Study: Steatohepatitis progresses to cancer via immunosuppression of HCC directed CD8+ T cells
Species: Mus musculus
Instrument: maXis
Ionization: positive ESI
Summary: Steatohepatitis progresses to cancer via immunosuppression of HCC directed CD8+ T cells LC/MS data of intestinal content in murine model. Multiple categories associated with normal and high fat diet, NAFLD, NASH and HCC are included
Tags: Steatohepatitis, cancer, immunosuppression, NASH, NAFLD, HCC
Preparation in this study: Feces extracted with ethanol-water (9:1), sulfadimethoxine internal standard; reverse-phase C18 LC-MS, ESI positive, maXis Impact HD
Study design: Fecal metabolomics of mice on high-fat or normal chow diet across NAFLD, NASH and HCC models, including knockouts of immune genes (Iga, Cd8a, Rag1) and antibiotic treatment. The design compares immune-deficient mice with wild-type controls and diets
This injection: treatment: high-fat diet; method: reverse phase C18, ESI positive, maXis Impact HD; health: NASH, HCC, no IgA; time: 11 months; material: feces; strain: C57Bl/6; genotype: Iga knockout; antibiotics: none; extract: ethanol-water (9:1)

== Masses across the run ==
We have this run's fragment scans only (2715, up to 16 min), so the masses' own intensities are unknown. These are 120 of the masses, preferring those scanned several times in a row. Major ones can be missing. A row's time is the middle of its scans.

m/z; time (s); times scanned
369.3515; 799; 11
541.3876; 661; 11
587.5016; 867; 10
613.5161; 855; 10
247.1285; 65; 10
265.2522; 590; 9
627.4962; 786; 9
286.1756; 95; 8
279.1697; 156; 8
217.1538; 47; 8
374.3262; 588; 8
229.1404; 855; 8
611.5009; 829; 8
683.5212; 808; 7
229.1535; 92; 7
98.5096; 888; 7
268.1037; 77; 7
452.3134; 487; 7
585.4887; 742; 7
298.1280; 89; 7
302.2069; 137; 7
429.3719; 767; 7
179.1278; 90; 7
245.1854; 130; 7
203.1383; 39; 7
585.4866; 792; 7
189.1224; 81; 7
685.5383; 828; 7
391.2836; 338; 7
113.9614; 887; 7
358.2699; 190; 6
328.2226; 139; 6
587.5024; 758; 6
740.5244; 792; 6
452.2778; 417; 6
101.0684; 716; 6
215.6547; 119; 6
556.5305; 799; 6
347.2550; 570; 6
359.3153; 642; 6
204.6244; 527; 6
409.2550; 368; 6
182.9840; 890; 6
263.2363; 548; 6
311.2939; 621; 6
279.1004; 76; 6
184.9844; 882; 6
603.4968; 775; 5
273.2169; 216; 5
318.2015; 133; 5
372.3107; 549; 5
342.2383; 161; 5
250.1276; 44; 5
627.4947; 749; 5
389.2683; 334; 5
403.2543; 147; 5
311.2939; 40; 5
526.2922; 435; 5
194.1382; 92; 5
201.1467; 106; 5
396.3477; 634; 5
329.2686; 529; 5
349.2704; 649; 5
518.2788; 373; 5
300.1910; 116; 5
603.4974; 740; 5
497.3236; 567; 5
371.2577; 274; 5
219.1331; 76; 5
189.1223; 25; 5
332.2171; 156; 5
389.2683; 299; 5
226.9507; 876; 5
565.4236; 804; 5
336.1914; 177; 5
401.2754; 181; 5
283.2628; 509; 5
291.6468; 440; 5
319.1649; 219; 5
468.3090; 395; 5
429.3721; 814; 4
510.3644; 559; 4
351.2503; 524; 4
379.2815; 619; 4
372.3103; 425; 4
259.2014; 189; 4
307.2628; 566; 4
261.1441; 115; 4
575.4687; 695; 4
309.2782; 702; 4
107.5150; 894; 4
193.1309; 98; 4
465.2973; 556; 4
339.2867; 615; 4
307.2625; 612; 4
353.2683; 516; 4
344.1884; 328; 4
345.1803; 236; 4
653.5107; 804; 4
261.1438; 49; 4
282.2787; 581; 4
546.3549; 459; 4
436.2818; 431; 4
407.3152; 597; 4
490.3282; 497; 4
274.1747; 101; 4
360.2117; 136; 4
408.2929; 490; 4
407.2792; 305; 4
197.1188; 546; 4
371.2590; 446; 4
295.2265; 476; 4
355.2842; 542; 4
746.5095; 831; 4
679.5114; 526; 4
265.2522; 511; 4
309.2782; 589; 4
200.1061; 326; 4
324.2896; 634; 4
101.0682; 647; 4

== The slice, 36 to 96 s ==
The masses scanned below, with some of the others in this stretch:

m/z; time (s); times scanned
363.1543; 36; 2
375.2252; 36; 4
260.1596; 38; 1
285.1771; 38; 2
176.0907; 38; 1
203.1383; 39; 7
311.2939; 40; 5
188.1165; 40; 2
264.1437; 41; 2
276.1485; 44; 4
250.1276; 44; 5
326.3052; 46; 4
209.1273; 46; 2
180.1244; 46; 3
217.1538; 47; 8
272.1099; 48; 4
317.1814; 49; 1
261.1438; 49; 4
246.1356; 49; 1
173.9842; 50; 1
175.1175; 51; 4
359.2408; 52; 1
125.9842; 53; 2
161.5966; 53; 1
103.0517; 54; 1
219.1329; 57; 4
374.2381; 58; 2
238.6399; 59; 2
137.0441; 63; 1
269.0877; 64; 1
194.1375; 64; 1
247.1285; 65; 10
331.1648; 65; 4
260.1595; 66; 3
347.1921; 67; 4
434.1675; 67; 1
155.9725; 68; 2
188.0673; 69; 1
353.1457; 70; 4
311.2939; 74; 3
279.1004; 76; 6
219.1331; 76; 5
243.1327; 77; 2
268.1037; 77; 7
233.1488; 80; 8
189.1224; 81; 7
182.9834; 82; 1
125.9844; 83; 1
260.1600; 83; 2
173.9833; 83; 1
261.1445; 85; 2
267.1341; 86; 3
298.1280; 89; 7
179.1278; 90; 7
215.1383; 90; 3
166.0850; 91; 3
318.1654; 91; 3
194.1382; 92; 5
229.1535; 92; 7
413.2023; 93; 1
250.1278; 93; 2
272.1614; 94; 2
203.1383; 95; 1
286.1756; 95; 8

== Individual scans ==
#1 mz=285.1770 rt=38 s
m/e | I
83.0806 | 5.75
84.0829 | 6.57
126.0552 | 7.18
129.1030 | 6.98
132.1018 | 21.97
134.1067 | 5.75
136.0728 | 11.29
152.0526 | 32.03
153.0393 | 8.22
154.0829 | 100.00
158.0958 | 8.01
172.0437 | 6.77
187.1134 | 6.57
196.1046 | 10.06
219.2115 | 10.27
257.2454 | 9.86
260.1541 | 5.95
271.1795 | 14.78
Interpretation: Tentative composition C12H26N2NaO4+. A better scan would help confirm this.
Peak formulas, by exact mass: m/z 158.0958 C11H12N+ | m/z 154.0829 C6H13NNaO2+ loss of C6H13NO2 | m/z 136.0728 C6H11NNaO+ loss of C6H15NO3 | m/z 132.1018 C6H14NO2+ loss of C6H12NNaO2 | m/z 126.0552 C6H8NO2+

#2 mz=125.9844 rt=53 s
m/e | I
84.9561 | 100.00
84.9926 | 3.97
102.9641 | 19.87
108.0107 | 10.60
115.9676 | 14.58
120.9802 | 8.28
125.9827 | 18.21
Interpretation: Reads as calcium adduct ion (CaC3H4NO2+).

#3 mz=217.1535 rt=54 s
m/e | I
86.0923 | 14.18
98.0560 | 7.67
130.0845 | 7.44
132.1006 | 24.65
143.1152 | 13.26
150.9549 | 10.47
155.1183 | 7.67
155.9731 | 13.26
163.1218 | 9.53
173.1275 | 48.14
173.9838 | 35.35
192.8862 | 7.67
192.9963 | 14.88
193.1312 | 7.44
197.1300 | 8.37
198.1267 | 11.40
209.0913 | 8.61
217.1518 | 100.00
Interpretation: Precursor loses 3 H2O to 163.1218. No formula scored well. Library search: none.

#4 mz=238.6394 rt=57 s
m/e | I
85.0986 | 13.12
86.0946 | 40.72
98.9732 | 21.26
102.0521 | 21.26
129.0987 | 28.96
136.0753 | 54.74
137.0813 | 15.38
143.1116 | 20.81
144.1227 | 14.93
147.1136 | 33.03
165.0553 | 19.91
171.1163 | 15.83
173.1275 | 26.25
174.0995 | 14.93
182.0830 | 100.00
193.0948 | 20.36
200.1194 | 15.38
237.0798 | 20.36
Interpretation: No formula scored well. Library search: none.

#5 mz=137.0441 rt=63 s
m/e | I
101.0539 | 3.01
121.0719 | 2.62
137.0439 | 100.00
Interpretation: Tentative composition C4H9O5+. A better scan would help confirm this.

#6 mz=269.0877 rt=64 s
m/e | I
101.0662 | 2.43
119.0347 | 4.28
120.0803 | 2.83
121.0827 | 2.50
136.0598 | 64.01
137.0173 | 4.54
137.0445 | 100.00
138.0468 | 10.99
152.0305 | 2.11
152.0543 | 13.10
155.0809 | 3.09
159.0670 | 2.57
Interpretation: [M+H]+ of C10H12N4O5, probably Inosine, O=c1nc[nH]c2c1ncn2C1OC(CO)C(O)C1O.
Peak formulas, by exact mass: m/z 152.0543 C4H10NO5+ loss of C6H3N3 | m/z 137.0445 C5H5N4O+ (piece *n1cnc2c(=O)nc[nH]c21) | m/z 136.0598 C4H10NO4+ loss of C6H3N3O | m/z 119.0347 C5H3N4+ loss of C5H10O5
Possible structures for C10H12N4O5 [M+H]+ (probability): Inosine, O=c1nc[nH]c2c1ncn2C1OC(CO)C(O)C1O (0.87) | none of these (0.13)

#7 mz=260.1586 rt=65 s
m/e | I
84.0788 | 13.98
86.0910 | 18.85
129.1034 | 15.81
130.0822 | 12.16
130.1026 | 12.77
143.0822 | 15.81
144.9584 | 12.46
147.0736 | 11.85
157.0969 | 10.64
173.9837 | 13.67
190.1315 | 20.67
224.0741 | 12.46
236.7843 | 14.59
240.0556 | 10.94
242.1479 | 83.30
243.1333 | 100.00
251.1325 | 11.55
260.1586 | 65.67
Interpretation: Tentative composition C11H22N3O4+. A better scan would help confirm this.

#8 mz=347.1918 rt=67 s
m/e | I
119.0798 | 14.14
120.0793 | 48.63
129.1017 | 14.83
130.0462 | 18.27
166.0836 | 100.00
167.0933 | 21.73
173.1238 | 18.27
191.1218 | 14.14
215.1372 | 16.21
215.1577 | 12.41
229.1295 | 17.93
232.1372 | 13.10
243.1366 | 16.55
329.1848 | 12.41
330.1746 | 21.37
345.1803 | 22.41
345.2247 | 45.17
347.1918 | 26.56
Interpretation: Tentative composition C14H27N4O6+. A better scan would help confirm this.

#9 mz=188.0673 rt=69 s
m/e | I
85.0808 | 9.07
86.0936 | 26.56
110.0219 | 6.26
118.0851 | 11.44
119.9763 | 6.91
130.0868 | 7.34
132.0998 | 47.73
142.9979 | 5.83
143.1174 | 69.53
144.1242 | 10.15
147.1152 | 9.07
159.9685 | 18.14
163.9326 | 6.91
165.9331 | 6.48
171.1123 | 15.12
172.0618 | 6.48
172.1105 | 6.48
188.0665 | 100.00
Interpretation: Tentative composition C6H10N3O4+. A better scan would help confirm this. Some main peaks are unassigned, so the spectrum may be mixed.

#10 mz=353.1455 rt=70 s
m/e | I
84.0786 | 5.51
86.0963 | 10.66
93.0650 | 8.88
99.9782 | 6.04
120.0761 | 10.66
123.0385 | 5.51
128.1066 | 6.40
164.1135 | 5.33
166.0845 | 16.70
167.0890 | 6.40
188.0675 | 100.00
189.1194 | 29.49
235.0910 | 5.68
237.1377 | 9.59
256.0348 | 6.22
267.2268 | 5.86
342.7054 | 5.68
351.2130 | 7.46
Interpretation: Tentative composition C18H22N2NaO4+. This ion alone may not settle the call.
Peak formulas, by exact mass: m/z 237.1377 C16H17N2+ loss of C2H5NaO4 | m/z 188.0675 C9H11NNaO2+ loss of C9H11NO2 | m/z 166.0845 C9H12NO2+ loss of C9H10NNaO2 | m/z 128.1066 C7H14NO+ | m/z 123.0385 C2H7N2O4+ | m/z 93.0650 C2H9N2O2+ | m/z 86.0963 C5H12N+

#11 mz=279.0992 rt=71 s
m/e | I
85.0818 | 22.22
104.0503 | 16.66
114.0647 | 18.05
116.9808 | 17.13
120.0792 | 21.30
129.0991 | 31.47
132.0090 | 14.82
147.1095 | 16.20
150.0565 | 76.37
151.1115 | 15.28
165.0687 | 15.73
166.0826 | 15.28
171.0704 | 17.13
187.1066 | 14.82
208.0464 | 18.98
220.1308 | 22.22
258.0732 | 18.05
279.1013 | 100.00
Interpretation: The ion is C10H19N2O5S+. A better scan would help confirm this.

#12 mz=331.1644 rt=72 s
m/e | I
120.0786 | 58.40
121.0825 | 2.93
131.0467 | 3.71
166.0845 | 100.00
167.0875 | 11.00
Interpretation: The ion is C18H23N2O4+. A better scan would help confirm this.
Peak formulas, by exact mass: m/z 166.0845 C9H12NO2+ loss of C9H11NO2

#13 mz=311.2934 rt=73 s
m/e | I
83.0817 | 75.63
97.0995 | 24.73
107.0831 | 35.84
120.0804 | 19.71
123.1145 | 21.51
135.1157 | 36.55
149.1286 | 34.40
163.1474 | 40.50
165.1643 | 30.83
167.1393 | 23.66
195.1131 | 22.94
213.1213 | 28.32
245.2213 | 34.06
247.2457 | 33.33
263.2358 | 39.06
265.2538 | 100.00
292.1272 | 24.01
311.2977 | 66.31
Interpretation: No formula scored well. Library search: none.

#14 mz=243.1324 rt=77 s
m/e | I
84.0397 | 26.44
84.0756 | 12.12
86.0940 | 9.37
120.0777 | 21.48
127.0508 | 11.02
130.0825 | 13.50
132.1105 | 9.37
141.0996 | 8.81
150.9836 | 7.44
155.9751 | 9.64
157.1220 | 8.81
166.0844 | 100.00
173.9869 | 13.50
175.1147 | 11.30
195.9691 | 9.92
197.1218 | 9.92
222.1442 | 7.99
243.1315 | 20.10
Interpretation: C11H19N2O4+; most likely C11H18N2O4 as [M+H]+. No structure assigned. A better scan would help confirm this.
Peak formulas, by exact mass: m/z 243.1315 precursor | m/z 166.0844 C9H12NO2+ loss of C2H7NO2 | m/z 157.1220 C9H17O2+ loss of C2H2N2O2
Possible structures for C11H18N2O4 [M+H]+ (probability): Pyroglutamylleucine, CC(C)CC(NC(=O)C1CCC(=O)N1)C(=O)O (0.07) | PyroglutamylIsoleucine, CCC(C)C(NC(=O)C1CCC(=O)N1)C(=O)O (0.05) | none of these (0.88)

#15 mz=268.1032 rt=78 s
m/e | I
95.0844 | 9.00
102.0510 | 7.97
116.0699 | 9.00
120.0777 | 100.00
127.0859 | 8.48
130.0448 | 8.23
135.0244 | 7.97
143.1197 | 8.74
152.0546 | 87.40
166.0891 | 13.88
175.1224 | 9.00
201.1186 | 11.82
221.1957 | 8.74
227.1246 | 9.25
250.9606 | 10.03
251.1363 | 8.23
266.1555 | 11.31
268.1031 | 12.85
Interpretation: The ion is C10H14N5O4+. A better scan would help confirm this.

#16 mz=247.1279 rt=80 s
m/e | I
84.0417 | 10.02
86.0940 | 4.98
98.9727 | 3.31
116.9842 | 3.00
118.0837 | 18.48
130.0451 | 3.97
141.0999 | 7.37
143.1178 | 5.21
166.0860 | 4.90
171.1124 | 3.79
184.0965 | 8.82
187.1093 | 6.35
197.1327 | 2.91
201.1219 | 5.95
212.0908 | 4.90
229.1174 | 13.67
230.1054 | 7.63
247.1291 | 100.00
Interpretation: The ion is C10H19N2O5+.

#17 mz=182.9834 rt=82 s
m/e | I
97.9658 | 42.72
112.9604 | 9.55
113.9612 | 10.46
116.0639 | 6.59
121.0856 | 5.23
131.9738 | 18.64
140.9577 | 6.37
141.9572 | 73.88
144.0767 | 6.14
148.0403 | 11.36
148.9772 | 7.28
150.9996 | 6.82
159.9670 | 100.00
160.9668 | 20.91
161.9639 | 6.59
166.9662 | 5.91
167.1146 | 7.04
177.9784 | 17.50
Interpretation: Reads as inorganic or metal-containing ion.

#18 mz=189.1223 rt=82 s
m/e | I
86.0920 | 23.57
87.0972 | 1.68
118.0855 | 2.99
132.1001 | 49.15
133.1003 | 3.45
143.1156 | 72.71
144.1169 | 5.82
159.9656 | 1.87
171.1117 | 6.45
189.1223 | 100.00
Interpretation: The ion is C8H17N2O3+. A better scan would help confirm this.

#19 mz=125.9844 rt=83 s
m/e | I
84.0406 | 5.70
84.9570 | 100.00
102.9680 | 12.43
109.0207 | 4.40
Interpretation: Reads as calcium adduct ion (CaC3H4NO2+).

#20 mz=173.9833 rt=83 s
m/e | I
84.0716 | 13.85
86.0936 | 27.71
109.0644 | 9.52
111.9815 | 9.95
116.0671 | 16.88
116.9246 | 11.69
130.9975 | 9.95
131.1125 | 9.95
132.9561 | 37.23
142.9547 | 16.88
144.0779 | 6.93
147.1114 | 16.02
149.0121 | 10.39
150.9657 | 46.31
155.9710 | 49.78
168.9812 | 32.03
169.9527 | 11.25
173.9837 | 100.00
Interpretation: Precursor loses H2O to 155.9710. No formula scored well. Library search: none.

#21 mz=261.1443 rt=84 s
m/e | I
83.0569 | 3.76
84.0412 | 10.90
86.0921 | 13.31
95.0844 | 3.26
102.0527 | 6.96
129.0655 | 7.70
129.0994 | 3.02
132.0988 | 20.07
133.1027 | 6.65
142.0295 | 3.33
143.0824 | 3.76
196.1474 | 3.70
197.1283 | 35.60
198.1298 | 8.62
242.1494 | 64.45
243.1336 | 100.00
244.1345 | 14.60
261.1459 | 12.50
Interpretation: C11H21N2O5+; most likely C11H20N2O5 as [M+H]+. No structure assigned. A better scan would help confirm this.
Peak formulas, by exact mass: m/z 261.1459 precursor | m/z 243.1336 C11H19N2O4+ loss of H2O | m/z 197.1283 C10H17N2O2+ loss of CH2O2 + H2O | m/z 129.0655 C5H9N2O2+ loss of C6H12O3

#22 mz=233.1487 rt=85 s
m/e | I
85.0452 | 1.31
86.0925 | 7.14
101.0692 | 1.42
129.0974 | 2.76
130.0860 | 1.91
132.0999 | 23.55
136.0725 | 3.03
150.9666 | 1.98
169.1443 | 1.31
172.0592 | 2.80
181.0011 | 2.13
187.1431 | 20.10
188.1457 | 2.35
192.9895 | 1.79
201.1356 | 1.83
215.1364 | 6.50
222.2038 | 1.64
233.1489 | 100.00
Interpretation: C10H21N2O4+; most likely C10H20N2O4 as [M+H]+. No structure assigned.

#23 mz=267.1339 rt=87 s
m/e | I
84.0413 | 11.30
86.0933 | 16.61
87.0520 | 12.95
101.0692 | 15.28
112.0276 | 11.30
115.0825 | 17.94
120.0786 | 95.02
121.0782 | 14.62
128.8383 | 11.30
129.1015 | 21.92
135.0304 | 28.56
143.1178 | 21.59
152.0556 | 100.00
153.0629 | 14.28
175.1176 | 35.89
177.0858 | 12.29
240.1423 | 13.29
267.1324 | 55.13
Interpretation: Tentative composition C13H19N2O4+. A better scan would help confirm this.

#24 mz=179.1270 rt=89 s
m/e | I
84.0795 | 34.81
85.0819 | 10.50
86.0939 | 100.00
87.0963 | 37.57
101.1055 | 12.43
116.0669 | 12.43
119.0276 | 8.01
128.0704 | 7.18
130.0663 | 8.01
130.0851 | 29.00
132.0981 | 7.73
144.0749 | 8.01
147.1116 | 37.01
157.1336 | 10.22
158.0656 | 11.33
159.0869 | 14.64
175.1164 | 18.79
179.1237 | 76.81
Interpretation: Small ions: 147.1116 C6H15N2O2+, 84.0795 C5H10N+. Commonly read as 84.0795 (lysine or pipecolate immonium), though other structures fit. No formula scored well. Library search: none.

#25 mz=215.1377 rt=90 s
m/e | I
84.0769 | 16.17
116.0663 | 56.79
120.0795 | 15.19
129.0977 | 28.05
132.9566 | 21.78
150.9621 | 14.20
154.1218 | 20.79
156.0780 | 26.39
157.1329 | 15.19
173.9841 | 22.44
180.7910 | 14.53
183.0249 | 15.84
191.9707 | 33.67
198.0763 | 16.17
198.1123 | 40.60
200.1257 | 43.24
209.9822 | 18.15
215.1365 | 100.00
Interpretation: The ion is C10H19N2O3+. A better scan would help confirm this. Some main peaks are unassigned, so the spectrum may be mixed.

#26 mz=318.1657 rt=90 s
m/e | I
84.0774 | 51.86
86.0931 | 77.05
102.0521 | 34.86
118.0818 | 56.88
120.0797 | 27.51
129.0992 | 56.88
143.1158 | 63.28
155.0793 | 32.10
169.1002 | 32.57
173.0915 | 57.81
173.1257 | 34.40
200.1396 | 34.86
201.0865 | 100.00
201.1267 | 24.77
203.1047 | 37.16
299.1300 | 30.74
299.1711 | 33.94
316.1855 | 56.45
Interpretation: Tentative composition C13H24N3O6+.

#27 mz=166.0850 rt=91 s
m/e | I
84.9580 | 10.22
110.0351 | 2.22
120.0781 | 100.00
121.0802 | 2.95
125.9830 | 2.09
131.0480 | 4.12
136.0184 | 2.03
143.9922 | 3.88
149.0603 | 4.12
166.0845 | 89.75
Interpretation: The ion is C9H12NO2+. A better scan would help confirm this.

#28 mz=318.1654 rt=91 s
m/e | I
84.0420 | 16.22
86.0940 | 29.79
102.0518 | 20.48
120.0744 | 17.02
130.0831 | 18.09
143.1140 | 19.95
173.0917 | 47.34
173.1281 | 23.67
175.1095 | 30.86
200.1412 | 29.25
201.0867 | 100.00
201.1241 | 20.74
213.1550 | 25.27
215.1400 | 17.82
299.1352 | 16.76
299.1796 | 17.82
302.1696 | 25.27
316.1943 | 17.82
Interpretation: Tentative composition C13H24N3O6+.

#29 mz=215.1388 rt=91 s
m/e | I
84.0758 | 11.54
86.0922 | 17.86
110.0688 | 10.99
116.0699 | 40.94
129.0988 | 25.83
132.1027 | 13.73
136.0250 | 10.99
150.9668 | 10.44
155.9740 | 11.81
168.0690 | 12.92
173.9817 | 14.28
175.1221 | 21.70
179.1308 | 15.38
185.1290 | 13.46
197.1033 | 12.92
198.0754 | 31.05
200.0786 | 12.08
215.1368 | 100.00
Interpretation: Tentative composition C10H19N2O3+. Some main peaks are unassigned, so the spectrum may be mixed.

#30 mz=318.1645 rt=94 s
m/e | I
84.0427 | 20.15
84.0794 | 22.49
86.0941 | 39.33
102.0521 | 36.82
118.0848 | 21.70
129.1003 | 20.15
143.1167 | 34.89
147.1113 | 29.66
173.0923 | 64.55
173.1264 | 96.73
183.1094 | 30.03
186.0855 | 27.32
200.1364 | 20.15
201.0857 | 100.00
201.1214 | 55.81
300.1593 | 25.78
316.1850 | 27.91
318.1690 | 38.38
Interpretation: The ion is C13H24N3O6+. A better scan would help confirm this.

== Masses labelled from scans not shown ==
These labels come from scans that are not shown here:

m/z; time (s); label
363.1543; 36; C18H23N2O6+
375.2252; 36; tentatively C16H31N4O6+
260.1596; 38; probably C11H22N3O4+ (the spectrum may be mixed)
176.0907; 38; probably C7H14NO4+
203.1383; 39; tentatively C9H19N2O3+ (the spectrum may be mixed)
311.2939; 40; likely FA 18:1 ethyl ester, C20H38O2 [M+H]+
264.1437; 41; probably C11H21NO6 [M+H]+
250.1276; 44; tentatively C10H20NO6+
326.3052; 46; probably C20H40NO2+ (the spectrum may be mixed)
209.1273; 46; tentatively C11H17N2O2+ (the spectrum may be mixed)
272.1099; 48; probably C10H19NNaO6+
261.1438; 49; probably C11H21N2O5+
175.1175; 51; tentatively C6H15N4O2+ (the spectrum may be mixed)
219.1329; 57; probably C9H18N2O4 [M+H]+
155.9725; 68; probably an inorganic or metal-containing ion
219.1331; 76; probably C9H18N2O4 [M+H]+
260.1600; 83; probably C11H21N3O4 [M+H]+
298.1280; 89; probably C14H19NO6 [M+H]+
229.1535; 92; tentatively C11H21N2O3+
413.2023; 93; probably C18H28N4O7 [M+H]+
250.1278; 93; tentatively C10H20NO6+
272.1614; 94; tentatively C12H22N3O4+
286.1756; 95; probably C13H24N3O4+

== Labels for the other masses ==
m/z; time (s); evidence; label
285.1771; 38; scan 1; tentatively C12H26N2NaO4+
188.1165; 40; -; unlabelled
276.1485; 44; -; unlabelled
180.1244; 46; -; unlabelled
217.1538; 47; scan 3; unlabelled
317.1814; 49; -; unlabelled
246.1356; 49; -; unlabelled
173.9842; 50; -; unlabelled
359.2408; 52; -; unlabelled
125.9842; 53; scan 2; probably a calcium adduct ion
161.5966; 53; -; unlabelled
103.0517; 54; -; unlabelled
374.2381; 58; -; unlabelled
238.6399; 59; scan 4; unlabelled
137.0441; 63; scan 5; tentatively C4H9O5+
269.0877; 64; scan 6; likely Inosine, C10H12N4O5 [M+H]+
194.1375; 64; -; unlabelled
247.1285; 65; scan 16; probably C10H19N2O5+
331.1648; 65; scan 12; probably C18H23N2O4+
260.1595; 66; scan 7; tentatively C11H22N3O4+
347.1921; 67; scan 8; tentatively C14H27N4O6+
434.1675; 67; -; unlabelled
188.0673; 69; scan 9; tentatively C6H10N3O4+ (the spectrum may be mixed)
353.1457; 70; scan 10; tentatively C18H22N2NaO4+
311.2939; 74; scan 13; unlabelled
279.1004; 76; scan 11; probably C10H19N2O5S+
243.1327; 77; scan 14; probably C11H18N2O4 [M+H]+
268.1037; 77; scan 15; probably C10H14N5O4+
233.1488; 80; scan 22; probably C10H20N2O4 [M+H]+
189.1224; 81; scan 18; probably C8H17N2O3+
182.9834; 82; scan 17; probably an inorganic or metal-containing ion
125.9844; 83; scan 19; probably a calcium adduct ion
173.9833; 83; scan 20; unlabelled
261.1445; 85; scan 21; probably C11H20N2O5 [M+H]+
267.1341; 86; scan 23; tentatively C13H19N2O4+
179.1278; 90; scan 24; unlabelled
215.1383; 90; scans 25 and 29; probably C10H19N2O3+ (the spectrum may be mixed)
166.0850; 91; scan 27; probably C9H12NO2+
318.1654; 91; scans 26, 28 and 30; tentatively C13H24N3O6+
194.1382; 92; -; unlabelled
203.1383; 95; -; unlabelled